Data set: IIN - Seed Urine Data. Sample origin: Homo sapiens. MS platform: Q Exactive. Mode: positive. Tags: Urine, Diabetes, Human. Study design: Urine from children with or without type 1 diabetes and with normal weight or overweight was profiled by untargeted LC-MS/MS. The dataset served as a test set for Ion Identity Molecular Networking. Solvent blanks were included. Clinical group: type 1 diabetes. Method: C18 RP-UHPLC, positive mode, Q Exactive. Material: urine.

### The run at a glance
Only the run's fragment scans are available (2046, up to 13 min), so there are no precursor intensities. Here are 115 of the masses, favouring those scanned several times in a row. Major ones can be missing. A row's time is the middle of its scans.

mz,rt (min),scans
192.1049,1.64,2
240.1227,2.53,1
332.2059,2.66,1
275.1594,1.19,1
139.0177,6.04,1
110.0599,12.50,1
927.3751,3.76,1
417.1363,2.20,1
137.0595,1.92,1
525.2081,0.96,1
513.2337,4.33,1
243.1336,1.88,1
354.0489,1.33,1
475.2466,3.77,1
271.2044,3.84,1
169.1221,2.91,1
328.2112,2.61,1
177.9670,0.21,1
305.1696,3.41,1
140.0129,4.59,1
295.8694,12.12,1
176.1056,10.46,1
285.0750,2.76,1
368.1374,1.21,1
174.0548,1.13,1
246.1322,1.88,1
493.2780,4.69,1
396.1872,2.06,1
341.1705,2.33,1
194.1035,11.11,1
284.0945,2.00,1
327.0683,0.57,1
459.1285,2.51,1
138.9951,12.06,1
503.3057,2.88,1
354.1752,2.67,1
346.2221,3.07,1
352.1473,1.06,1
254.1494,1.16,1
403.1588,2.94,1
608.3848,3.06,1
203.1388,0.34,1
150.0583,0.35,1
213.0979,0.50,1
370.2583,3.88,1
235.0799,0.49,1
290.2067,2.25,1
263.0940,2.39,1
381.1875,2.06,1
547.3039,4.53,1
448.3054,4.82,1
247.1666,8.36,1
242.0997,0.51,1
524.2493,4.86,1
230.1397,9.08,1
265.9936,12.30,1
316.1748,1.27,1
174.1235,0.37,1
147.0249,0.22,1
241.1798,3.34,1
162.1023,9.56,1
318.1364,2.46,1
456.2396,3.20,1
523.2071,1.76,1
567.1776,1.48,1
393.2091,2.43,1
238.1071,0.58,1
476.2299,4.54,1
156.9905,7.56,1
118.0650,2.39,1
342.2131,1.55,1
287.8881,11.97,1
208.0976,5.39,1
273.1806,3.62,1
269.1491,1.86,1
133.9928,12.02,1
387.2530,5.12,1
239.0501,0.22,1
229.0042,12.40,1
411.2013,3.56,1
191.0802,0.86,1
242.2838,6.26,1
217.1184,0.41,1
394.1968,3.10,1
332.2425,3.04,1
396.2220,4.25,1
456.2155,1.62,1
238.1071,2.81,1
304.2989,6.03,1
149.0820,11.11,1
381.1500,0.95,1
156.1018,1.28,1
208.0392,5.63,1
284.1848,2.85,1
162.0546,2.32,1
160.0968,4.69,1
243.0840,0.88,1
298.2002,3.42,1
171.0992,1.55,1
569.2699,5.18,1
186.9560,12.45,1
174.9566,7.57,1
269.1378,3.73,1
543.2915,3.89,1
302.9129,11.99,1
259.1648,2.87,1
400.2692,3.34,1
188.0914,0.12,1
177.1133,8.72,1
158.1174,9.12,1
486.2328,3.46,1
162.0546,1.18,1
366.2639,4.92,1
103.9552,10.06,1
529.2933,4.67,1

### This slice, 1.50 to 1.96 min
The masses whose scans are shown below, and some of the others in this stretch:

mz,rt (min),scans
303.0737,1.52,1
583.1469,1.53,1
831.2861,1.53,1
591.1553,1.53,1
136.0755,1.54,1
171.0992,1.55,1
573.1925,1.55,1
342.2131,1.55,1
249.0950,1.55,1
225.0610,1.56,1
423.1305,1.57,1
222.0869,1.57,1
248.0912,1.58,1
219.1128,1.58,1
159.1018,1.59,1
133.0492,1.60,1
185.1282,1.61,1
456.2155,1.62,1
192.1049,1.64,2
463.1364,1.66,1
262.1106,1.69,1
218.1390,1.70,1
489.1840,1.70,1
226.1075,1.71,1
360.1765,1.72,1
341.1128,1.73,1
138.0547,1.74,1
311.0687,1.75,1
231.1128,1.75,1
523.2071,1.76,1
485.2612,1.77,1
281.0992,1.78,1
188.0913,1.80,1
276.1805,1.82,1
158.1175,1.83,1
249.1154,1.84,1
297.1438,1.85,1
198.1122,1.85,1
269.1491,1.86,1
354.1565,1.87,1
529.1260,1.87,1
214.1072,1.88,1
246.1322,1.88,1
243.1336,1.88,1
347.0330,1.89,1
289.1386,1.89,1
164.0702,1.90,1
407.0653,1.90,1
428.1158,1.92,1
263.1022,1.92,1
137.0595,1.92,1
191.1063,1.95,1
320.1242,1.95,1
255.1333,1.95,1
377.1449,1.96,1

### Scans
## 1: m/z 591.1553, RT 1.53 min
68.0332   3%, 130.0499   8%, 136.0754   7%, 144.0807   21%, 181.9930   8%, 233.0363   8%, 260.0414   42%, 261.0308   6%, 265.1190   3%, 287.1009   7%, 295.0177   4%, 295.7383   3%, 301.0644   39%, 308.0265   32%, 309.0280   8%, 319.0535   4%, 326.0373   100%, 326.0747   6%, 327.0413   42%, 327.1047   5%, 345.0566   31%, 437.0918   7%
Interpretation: Small ions: 144.0807 C10H10N+, 136.0754 C8H10NO+, 130.0499 C5H8NO3+.

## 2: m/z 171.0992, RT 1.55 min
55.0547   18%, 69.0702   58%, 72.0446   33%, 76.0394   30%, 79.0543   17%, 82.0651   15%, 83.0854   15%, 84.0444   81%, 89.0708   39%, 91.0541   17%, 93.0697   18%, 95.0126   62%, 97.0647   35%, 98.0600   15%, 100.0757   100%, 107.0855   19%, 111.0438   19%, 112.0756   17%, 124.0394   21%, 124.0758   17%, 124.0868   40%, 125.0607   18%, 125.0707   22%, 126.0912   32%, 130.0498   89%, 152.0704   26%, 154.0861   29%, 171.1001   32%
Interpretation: Composition C7H16NaO3+; not identified further. Another ion of the same compound would help confirm this. Some main peaks are unassigned, so the spectrum may be mixed.

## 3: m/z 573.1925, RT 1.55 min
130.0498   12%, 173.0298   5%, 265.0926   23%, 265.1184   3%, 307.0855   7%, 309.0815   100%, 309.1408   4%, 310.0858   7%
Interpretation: Ranked ion formulas (unconfirmed): C24H33N2O14+ 0.30. Small ions: 130.0498 C5H8NO3+.

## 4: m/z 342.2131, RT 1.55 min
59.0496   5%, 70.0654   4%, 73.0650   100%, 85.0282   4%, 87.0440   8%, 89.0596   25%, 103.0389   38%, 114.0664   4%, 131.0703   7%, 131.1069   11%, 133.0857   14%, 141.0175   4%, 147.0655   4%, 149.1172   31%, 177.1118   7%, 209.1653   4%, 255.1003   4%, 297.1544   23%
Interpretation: Ion formula probably C14H32NO8+. A better scan would help confirm this. (p = 0.54).
Assigned peaks: 297.1544 C12H25O8+ (loss of C2H7N); 177.1118 C8H17O4+; 149.1172 C7H17O3+; 147.0655 C6H11O4+; 141.0175 C6H5O4+; 133.0857 C6H13O3+; 131.1069 C7H15O2+; 131.0703 C6H11O3+; 103.0389 C4H7O3+; 89.0596 C4H9O2+; 87.0440 C4H7O2+; 73.0650 C4H9O+; 59.0496 C3H7O+

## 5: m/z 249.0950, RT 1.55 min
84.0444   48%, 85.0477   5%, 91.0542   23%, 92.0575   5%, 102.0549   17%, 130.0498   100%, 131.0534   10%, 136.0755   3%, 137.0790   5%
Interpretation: Tentatively N-Phenylacetylglutamic acid, O=C(O)CCC(NC(=O)Cc1ccccc1)C(=O)O or a related isomer (C13H15NO5, [M+H-H2O]+). (p = 0.52) Likely class: Carboxylic acids and derivatives. What was isolated is the M+1 isotope of that ion.

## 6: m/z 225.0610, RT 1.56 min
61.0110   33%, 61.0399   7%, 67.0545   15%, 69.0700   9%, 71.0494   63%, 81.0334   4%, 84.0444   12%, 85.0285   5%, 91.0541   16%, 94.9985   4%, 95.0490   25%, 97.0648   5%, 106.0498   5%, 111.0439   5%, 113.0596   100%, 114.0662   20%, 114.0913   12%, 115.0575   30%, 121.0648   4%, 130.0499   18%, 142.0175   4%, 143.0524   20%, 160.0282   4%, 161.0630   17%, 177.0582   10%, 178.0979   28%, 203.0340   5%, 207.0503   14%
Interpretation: Ion C8H17O3S2+, likely [M+H]+ of C8H16O3S2; structure open. (p = 0.77).
Assigned peaks: 207.0503 C8H15O2S2+ (loss of H2O); 177.0582 C7H13O3S+ (loss of CH4S); 161.0630 C7H13O2S+ (loss of CH4OS); 143.0524 C7H11OS+; 115.0575 C6H11S+; 113.0596 C6H9O2+; 111.0439 C6H7O2+; 97.0648 C6H9O+; 95.0490 C6H7O+; 91.0541 C7H7+; 85.0285 C4H5O2+; 71.0494 C4H7O+; 69.0700 C5H9+; 67.0545 C5H7+; 61.0110 C2H5S+

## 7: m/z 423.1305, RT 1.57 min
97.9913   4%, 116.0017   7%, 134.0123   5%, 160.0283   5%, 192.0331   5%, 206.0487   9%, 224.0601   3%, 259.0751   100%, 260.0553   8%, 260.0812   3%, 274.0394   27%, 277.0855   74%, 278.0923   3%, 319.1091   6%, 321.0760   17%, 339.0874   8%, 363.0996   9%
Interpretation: Ranked ion formulas (unconfirmed): C20H24ClN2O6+ 0.09.

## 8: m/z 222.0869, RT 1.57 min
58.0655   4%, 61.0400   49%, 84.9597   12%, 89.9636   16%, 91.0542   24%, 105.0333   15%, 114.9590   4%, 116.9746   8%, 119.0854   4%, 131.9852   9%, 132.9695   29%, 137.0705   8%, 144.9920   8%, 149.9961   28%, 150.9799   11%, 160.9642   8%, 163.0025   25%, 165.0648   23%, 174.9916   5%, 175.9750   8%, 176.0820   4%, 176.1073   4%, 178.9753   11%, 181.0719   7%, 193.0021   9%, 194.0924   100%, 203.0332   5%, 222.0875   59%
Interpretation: Ion formula probably C10H12N3O3+. Another ion of the same compound would help confirm this. (p = 0.76).
Assigned peaks: 222.0875 C10H12N3O3+ precursor; 194.0924 C9H12N3O2+ (loss of CO); 176.0820 C9H10N3O+ (loss of CH2O2); 165.0648 C8H9N2O2+ (loss of C2H3NO); 137.0705 C7H9N2O+ (loss of C3H3NO2); 119.0854 C9H11+; 105.0333 C7H5O+; 91.0542 C7H7+; 58.0655 C3H8N+

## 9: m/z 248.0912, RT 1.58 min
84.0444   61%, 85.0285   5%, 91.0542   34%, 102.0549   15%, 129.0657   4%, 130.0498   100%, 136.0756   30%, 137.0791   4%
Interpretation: Tentatively N-Phenylacetylglutamic acid, O=C(O)CCC(NC(=O)Cc1ccccc1)C(=O)O or a related isomer (C13H15NO5, [M+H-H2O]+). (p = 0.63). Likely class: Carboxylic acids and derivatives.
Assigned peaks: 136.0756 C8H10NO+; 130.0498 C5H8NO3+; 102.0549 C4H8NO2+; 91.0542 C7H7+; 85.0285 C4H5O2+; 84.0444 C4H6NO+
Chance of each structure for C13H15NO5 [M+H-H2O]+: N-Phenylacetylglutamic acid, O=C(O)CCC(NC(=O)Cc1ccccc1)C(=O)O: 45%; not listed: 55%

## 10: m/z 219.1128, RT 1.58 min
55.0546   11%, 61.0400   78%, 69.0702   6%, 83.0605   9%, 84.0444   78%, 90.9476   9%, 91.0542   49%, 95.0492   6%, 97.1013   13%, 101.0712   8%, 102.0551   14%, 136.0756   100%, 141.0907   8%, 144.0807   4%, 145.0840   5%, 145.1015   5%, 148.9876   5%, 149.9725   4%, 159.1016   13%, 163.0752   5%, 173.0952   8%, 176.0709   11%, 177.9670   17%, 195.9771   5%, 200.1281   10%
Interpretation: Ion C12H15N2O2+, likely [M+H]+ of C12H14N2O2; structure open. (p = 0.83). Likely class: Benzene and substituted derivatives.
Assigned peaks: 176.0709 C10H10NO2+ (loss of C2H5N); 163.0752 C10H11O2+ (loss of C2H4N2); 145.1015 C11H13+ (loss of CH2N2O2); 141.0907 C8H13O2+ (loss of C4H2N2); 136.0756 C8H10NO+ (loss of C4H5NO); 102.0551 C4H8NO2+; 101.0712 C4H9N2O+; 95.0492 C6H7O+; 91.0542 C7H7+; 84.0444 C4H6NO+; 83.0605 C4H7N2+; 69.0702 C5H9+; 55.0546 C4H7+

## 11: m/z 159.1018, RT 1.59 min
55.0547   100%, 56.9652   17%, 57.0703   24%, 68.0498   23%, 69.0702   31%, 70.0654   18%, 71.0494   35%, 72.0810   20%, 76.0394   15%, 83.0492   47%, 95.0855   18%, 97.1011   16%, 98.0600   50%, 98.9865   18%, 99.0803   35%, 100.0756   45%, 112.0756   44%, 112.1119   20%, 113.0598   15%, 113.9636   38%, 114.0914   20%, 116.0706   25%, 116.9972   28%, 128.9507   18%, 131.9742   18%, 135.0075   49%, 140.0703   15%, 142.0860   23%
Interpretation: Neutral losses: C2H6O to 113.0598, C2H4O2 to 99.0803, CH2O2 + H2O to 95.0855. Small ions: 116.0706 C5H10NO2+, 114.0914 C6H12NO+, 113.0598 C6H9O2+, 112.0756 C6H10NO+, 100.0756 C5H10NO+, 99.0803 C6H11O+, 98.0600 C5H8NO+, 97.1011 C7H13+, 95.0855 C7H11+, 83.0492 C5H7O+, 71.0494 C4H7O+, 69.0702 C5H9+, 57.0703 C4H9+, 55.0547 C4H7+.

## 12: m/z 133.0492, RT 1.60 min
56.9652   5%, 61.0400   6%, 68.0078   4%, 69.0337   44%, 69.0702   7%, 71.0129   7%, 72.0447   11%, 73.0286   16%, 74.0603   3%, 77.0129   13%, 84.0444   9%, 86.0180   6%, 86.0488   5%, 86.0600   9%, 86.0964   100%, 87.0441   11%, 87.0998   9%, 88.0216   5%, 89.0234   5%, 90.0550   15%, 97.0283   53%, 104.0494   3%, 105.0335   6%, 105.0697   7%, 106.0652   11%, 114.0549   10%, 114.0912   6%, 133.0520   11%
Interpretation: Neutral losses: 2 H2O to 97.0283, CH2O2 to 87.0441, C2H4O2 to 73.0286, CH2O2 + H2O to 69.0337. Small ions: 87.0441 C4H7O2+, 84.0444 C4H6NO+, 73.0286 C3H5O2+, 72.0447 C3H6NO+, 71.0129 C3H3O2+, 69.0337 C4H5O+.

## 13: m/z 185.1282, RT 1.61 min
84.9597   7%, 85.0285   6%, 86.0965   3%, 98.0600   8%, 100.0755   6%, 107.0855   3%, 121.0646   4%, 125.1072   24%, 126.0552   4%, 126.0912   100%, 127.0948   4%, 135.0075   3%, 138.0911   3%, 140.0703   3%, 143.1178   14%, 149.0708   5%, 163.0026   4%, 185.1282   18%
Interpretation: Ion C9H17N2O2+, likely [M+H]+ of C9H16N2O2; structure open. (p = 0.86).
Assigned peaks: 185.1282 C9H17N2O2+ precursor; 143.1178 C7H15N2O+ (loss of C2H2O); 126.0912 C7H12NO+ (loss of C2H5NO); 125.1072 C7H13N2+ (loss of C2H4O2); 121.0646 C8H9O+; 100.0755 C5H10NO+ (loss of C4H7NO); 98.0600 C5H8NO+ (loss of C4H9NO); 85.0285 C4H5O2+
Chance of each structure for C9H16N2O2 [M+H]+: N-[3-(2-oxopyrrolidin-1-yl)propyl]acetamide, CC(=O)NCCCN1CCCC1=O: 38%; not listed: 62%

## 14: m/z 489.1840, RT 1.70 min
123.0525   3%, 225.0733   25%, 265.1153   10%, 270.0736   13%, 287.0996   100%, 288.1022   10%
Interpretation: Ranked ion formulas (unconfirmed): C22H30N2NaO9+ 0.40.

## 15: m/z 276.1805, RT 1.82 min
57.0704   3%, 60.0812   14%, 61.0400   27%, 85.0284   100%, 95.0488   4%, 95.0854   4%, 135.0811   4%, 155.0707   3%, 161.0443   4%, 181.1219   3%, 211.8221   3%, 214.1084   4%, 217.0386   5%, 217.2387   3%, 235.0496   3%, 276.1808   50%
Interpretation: Lipid: CAR 6:0;O (C13H25NO5, [M+H]+). Only the carbons, unsaturation and extra oxygens of the chain are known.
Assigned peaks: 276.1808 C13H26NO5+ precursor; 135.0811 C9H11O+; 95.0488 C6H7O+; 85.0284 C4H5O2+; 60.0812 C3H10N+

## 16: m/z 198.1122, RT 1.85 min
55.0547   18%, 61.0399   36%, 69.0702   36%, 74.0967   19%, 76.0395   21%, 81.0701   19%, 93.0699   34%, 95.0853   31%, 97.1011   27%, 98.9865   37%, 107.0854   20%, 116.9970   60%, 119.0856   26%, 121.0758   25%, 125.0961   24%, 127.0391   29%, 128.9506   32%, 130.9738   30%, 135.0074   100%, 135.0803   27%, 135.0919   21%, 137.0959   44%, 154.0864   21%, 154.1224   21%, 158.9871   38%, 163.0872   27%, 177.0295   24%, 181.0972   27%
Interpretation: Ion formula probably C10H16NO3+. Some main peaks are unassigned, so the spectrum may be mixed.

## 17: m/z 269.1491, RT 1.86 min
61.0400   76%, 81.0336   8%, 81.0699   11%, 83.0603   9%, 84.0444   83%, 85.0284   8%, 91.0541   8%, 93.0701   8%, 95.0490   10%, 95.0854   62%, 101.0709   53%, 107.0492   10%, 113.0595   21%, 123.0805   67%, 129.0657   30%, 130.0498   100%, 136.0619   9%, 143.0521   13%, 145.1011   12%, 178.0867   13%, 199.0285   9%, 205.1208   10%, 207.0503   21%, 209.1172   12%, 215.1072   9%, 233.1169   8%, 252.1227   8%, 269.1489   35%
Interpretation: Ion C13H21N2O4+, likely [M+H]+ of C13H20N2O4; structure open. (p = 0.96).
Assigned peaks: 269.1489 C13H21N2O4+ precursor; 252.1227 C13H18NO4+ (loss of NH3); 209.1172 C12H17O3+ (loss of CH4N2O); 178.0867 C10H12NO2+ (loss of C3H9NO2); 145.1011 C11H13+; 130.0498 C5H8NO3+; 129.0657 C5H9N2O2+; 123.0805 C8H11O+; 113.0595 C6H9O2+; 107.0492 C7H7O+; 101.0709 C4H9N2O+; 95.0854 C7H11+; 95.0490 C6H7O+; 93.0701 C7H9+; 91.0541 C7H7+; 85.0284 C4H5O2+; 84.0444 C4H6NO+; 83.0603 C4H7N2+; 81.0699 C6H9+; 81.0336 C5H5O+

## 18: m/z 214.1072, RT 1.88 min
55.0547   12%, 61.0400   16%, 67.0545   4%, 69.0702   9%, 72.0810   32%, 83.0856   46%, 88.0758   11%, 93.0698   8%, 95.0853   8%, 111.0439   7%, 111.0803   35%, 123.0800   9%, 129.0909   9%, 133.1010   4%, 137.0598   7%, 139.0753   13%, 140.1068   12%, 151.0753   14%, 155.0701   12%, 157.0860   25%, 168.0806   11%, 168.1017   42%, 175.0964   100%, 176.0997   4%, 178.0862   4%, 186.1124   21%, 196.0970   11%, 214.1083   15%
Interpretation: Composition C10H16NO4+; not identified further. (p = 1.00).
Assigned peaks: 214.1083 C10H16NO4+ precursor; 196.0970 C10H14NO3+ (loss of H2O); 186.1124 C9H16NO3+ (loss of CO); 178.0862 C10H12NO2+ (loss of 2 H2O); 175.0964 C8H15O4+ (loss of C2HN); 168.1017 C9H14NO2+ (loss of CH2O2); 157.0860 C8H13O3+ (loss of C2H3NO); 155.0701 C8H11O3+ (loss of C2H5NO); 151.0753 C9H11O2+ (loss of CH5NO2); 140.1068 C8H14NO+ (loss of C2H2O3); 139.0753 C8H11O2+ (loss of C2H5NO2); 137.0598 C8H9O2+ (loss of C2H7NO2); 129.0909 C7H13O2+ (loss of C3H3NO2); 123.0800 C8H11O+ (loss of C2H5NO3); 111.0803 C7H11O+; 111.0439 C6H7O2+; 95.0853 C7H11+; 93.0698 C7H9+; 88.0758 C4H10NO+; 83.0856 C6H11+; 72.0810 C4H10N+; 69.0702 C5H9+; 67.0545 C5H7+; 55.0547 C4H7+

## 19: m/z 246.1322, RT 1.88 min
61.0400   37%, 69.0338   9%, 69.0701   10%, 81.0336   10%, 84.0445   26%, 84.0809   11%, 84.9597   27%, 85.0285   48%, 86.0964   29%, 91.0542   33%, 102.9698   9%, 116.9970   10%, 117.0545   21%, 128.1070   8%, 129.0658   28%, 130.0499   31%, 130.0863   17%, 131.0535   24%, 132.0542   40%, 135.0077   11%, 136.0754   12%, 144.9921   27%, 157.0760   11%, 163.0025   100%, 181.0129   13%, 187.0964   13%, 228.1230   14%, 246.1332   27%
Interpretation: Neutral losses: H2O to 228.1230, C6H10O5 to 84.0809. Small ions: 130.0863 C6H12NO2+, 130.0499 C5H8NO3+, 128.1070 C7H14NO+, 117.0545 C5H9O3+, 91.0542 C7H7+, 86.0964 C5H12N+, 85.0285 C4H5O2+, 84.0809 C5H10N+, 84.0445 C4H6NO+, 81.0336 C5H5O+, 69.0701 C5H9+, 69.0338 C4H5O+. Possible markers: 91.0542 (benzyl or tropylium), 86.0964 (leucine or isoleucine immonium), 84.0445 (glutamate or glutamine fragment).

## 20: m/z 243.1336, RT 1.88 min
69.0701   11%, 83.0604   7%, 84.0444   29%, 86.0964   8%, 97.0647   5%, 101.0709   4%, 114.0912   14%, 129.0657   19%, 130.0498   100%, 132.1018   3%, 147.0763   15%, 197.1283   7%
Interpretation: Ion C11H19N2O4+, likely [M+H]+ of C11H18N2O4; structure open. (p = 0.74). Likely class: Carboxylic acids and derivatives.
Assigned peaks: 197.1283 C10H17N2O2+ (loss of CH2O2); 147.0763 C5H11N2O3+ (loss of C6H8O); 130.0498 C5H8NO3+; 129.0657 C5H9N2O2+; 114.0912 C6H12NO+; 101.0709 C4H9N2O+; 97.0647 C6H9O+; 86.0964 C5H12N+; 84.0444 C4H6NO+; 83.0604 C4H7N2+; 69.0701 C5H9+

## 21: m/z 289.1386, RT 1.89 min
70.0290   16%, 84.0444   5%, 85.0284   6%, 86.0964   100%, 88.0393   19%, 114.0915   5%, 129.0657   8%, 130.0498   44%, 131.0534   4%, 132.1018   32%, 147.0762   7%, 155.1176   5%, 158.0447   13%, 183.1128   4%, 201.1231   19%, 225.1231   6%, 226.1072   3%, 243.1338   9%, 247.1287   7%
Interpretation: Ion C12H21N2O6+, likely [M+H]+ of C12H20N2O6; structure open. (p = 0.99). Likely class: Carboxylic acids and derivatives.
Assigned peaks: 247.1287 C10H19N2O5+ (loss of C2H2O); 243.1338 C11H19N2O4+ (loss of CH2O2); 225.1231 C11H17N2O3+ (loss of CH2O2 + H2O); 201.1231 C9H17N2O3+ (loss of C3H4O3); 158.0447 C6H8NO4+; 155.1176 C8H15N2O+; 147.0762 C5H11N2O3+; 132.1018 C6H14NO2+; 130.0498 C5H8NO3+; 129.0657 C5H9N2O2+; 114.0915 C6H12NO+; 88.0393 C3H6NO2+; 86.0964 C5H12N+; 85.0284 C4H5O2+; 84.0444 C4H6NO+; 70.0290 C3H4NO+

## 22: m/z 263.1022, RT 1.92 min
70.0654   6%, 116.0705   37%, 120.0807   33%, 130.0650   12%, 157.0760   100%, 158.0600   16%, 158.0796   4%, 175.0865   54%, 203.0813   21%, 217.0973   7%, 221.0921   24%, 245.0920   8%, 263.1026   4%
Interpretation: Ion C13H15N2O4+, likely [M+H]+ of C13H14N2O4; structure open. (p = 0.99). Likely class: Indoles and derivatives.
Assigned peaks: 263.1026 C13H15N2O4+ precursor; 245.0920 C13H13N2O3+ (loss of H2O); 221.0921 C11H13N2O3+ (loss of C2H2O); 217.0973 C12H13N2O2+ (loss of CH2O2); 203.0813 C11H11N2O2+ (loss of C2H4O2); 175.0865 C10H11N2O+ (loss of C3H4O3); 158.0600 C10H8NO+; 157.0760 C10H9N2+; 130.0650 C9H8N+; 120.0807 C8H10N+; 116.0705 C5H10NO2+; 70.0654 C4H8N+
Chance of each structure for C13H14N2O4 [M+H]+: CC(=O)N1C(C(=O)O)CC2(O)c3ccccc3NC12: 40%; 2-acetamido-3-(2-oxo-1,3-dihydroindol-3-yl)propanoic acid, CC(=O)NC(CC1C(=O)Nc2ccccc21)C(=O)O: 16%; not listed: 44%

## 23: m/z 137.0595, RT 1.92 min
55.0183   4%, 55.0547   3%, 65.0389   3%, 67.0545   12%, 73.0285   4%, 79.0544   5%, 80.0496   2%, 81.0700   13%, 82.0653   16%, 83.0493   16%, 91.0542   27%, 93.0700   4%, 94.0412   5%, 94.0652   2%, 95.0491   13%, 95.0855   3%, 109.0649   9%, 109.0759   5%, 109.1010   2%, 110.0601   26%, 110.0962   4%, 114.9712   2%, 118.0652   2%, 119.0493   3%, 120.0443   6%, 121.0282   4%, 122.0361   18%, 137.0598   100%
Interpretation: Composition C8H9O2+; not identified further. (p = 0.98).
Assigned peaks: 137.0598 C8H9O2+ precursor; 122.0361 C7H6O2+•; 121.0282 C7H5O2+ (loss of CH4); 119.0493 C8H7O+ (loss of H2O); 109.0649 C7H9O+ (loss of CO); 95.0491 C6H7O+ (loss of C2H2O); 94.0412 C6H6O+•; 93.0700 C7H9+ (loss of CO2); 91.0542 C7H7+ (loss of CH2O2); 83.0493 C5H7O+ (loss of C3H2O); 81.0700 C6H9+ (loss of C2O2); 79.0544 C6H7+ (loss of C2H2O2); 73.0285 C3H5O2+ (loss of C5H4); 67.0545 C5H7+ (loss of C3H2O2); 65.0389 C5H5+ (loss of C3H4O2); 55.0547 C4H7+ (loss of C4H2O2); 55.0183 C3H3O+ (loss of C5H6O)

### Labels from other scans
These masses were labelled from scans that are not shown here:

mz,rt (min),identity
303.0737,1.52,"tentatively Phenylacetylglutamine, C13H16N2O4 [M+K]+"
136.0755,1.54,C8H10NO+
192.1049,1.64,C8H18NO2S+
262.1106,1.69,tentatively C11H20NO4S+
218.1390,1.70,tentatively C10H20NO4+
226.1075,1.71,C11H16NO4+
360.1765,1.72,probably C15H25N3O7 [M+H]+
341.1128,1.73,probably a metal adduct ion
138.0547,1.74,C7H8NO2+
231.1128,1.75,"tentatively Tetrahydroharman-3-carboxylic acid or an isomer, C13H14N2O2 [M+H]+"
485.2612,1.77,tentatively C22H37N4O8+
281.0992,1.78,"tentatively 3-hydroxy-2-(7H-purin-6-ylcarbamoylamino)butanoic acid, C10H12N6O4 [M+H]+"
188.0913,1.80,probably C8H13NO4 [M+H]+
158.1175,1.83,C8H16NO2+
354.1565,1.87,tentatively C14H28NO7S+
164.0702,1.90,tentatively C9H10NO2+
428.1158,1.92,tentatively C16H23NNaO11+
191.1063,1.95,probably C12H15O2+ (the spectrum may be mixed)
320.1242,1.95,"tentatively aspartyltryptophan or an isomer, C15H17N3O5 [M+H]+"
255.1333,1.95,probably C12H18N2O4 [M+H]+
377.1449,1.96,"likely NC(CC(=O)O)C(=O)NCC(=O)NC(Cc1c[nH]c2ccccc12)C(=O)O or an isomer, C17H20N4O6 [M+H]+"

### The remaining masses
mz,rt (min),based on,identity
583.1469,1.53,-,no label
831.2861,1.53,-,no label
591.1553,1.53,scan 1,no label
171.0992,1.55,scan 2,probably C7H16NaO3+ (the spectrum may be mixed)
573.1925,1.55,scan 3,no label
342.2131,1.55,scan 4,tentatively C14H32NO8+
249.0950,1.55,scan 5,perhaps an isotope peak of C13H14NO4+
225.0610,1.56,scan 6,probably C8H16O3S2 [M+H]+
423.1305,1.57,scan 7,no label
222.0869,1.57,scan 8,tentatively C10H12N3O3+
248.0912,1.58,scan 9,"tentatively N-Phenylacetylglutamic acid or an isomer, C13H15NO5 [M+H-H2O]+"
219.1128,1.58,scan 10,probably C12H14N2O2 [M+H]+
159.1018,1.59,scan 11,no label
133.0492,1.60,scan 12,no label
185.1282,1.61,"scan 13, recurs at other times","probably C9H16N2O2 [M+H]+ (perhaps background, or a peak's tail)"
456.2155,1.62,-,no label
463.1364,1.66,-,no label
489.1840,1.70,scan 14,no label
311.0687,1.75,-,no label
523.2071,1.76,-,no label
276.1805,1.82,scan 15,"CAR 6:0;O, C13H25NO5 [M+H]+"
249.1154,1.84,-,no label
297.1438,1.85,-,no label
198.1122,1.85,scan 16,tentatively C10H16NO3+ (the spectrum may be mixed)
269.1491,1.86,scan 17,probably C13H20N2O4 [M+H]+
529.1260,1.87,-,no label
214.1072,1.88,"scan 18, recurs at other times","C10H16NO4+ (perhaps background, or a peak's tail)"
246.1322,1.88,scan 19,no label
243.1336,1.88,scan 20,probably C11H18N2O4 [M+H]+
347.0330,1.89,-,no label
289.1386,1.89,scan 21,probably C12H20N2O6 [M+H]+
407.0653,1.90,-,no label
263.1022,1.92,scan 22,probably C13H14N2O4 [M+H]+
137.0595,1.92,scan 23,C8H9O2+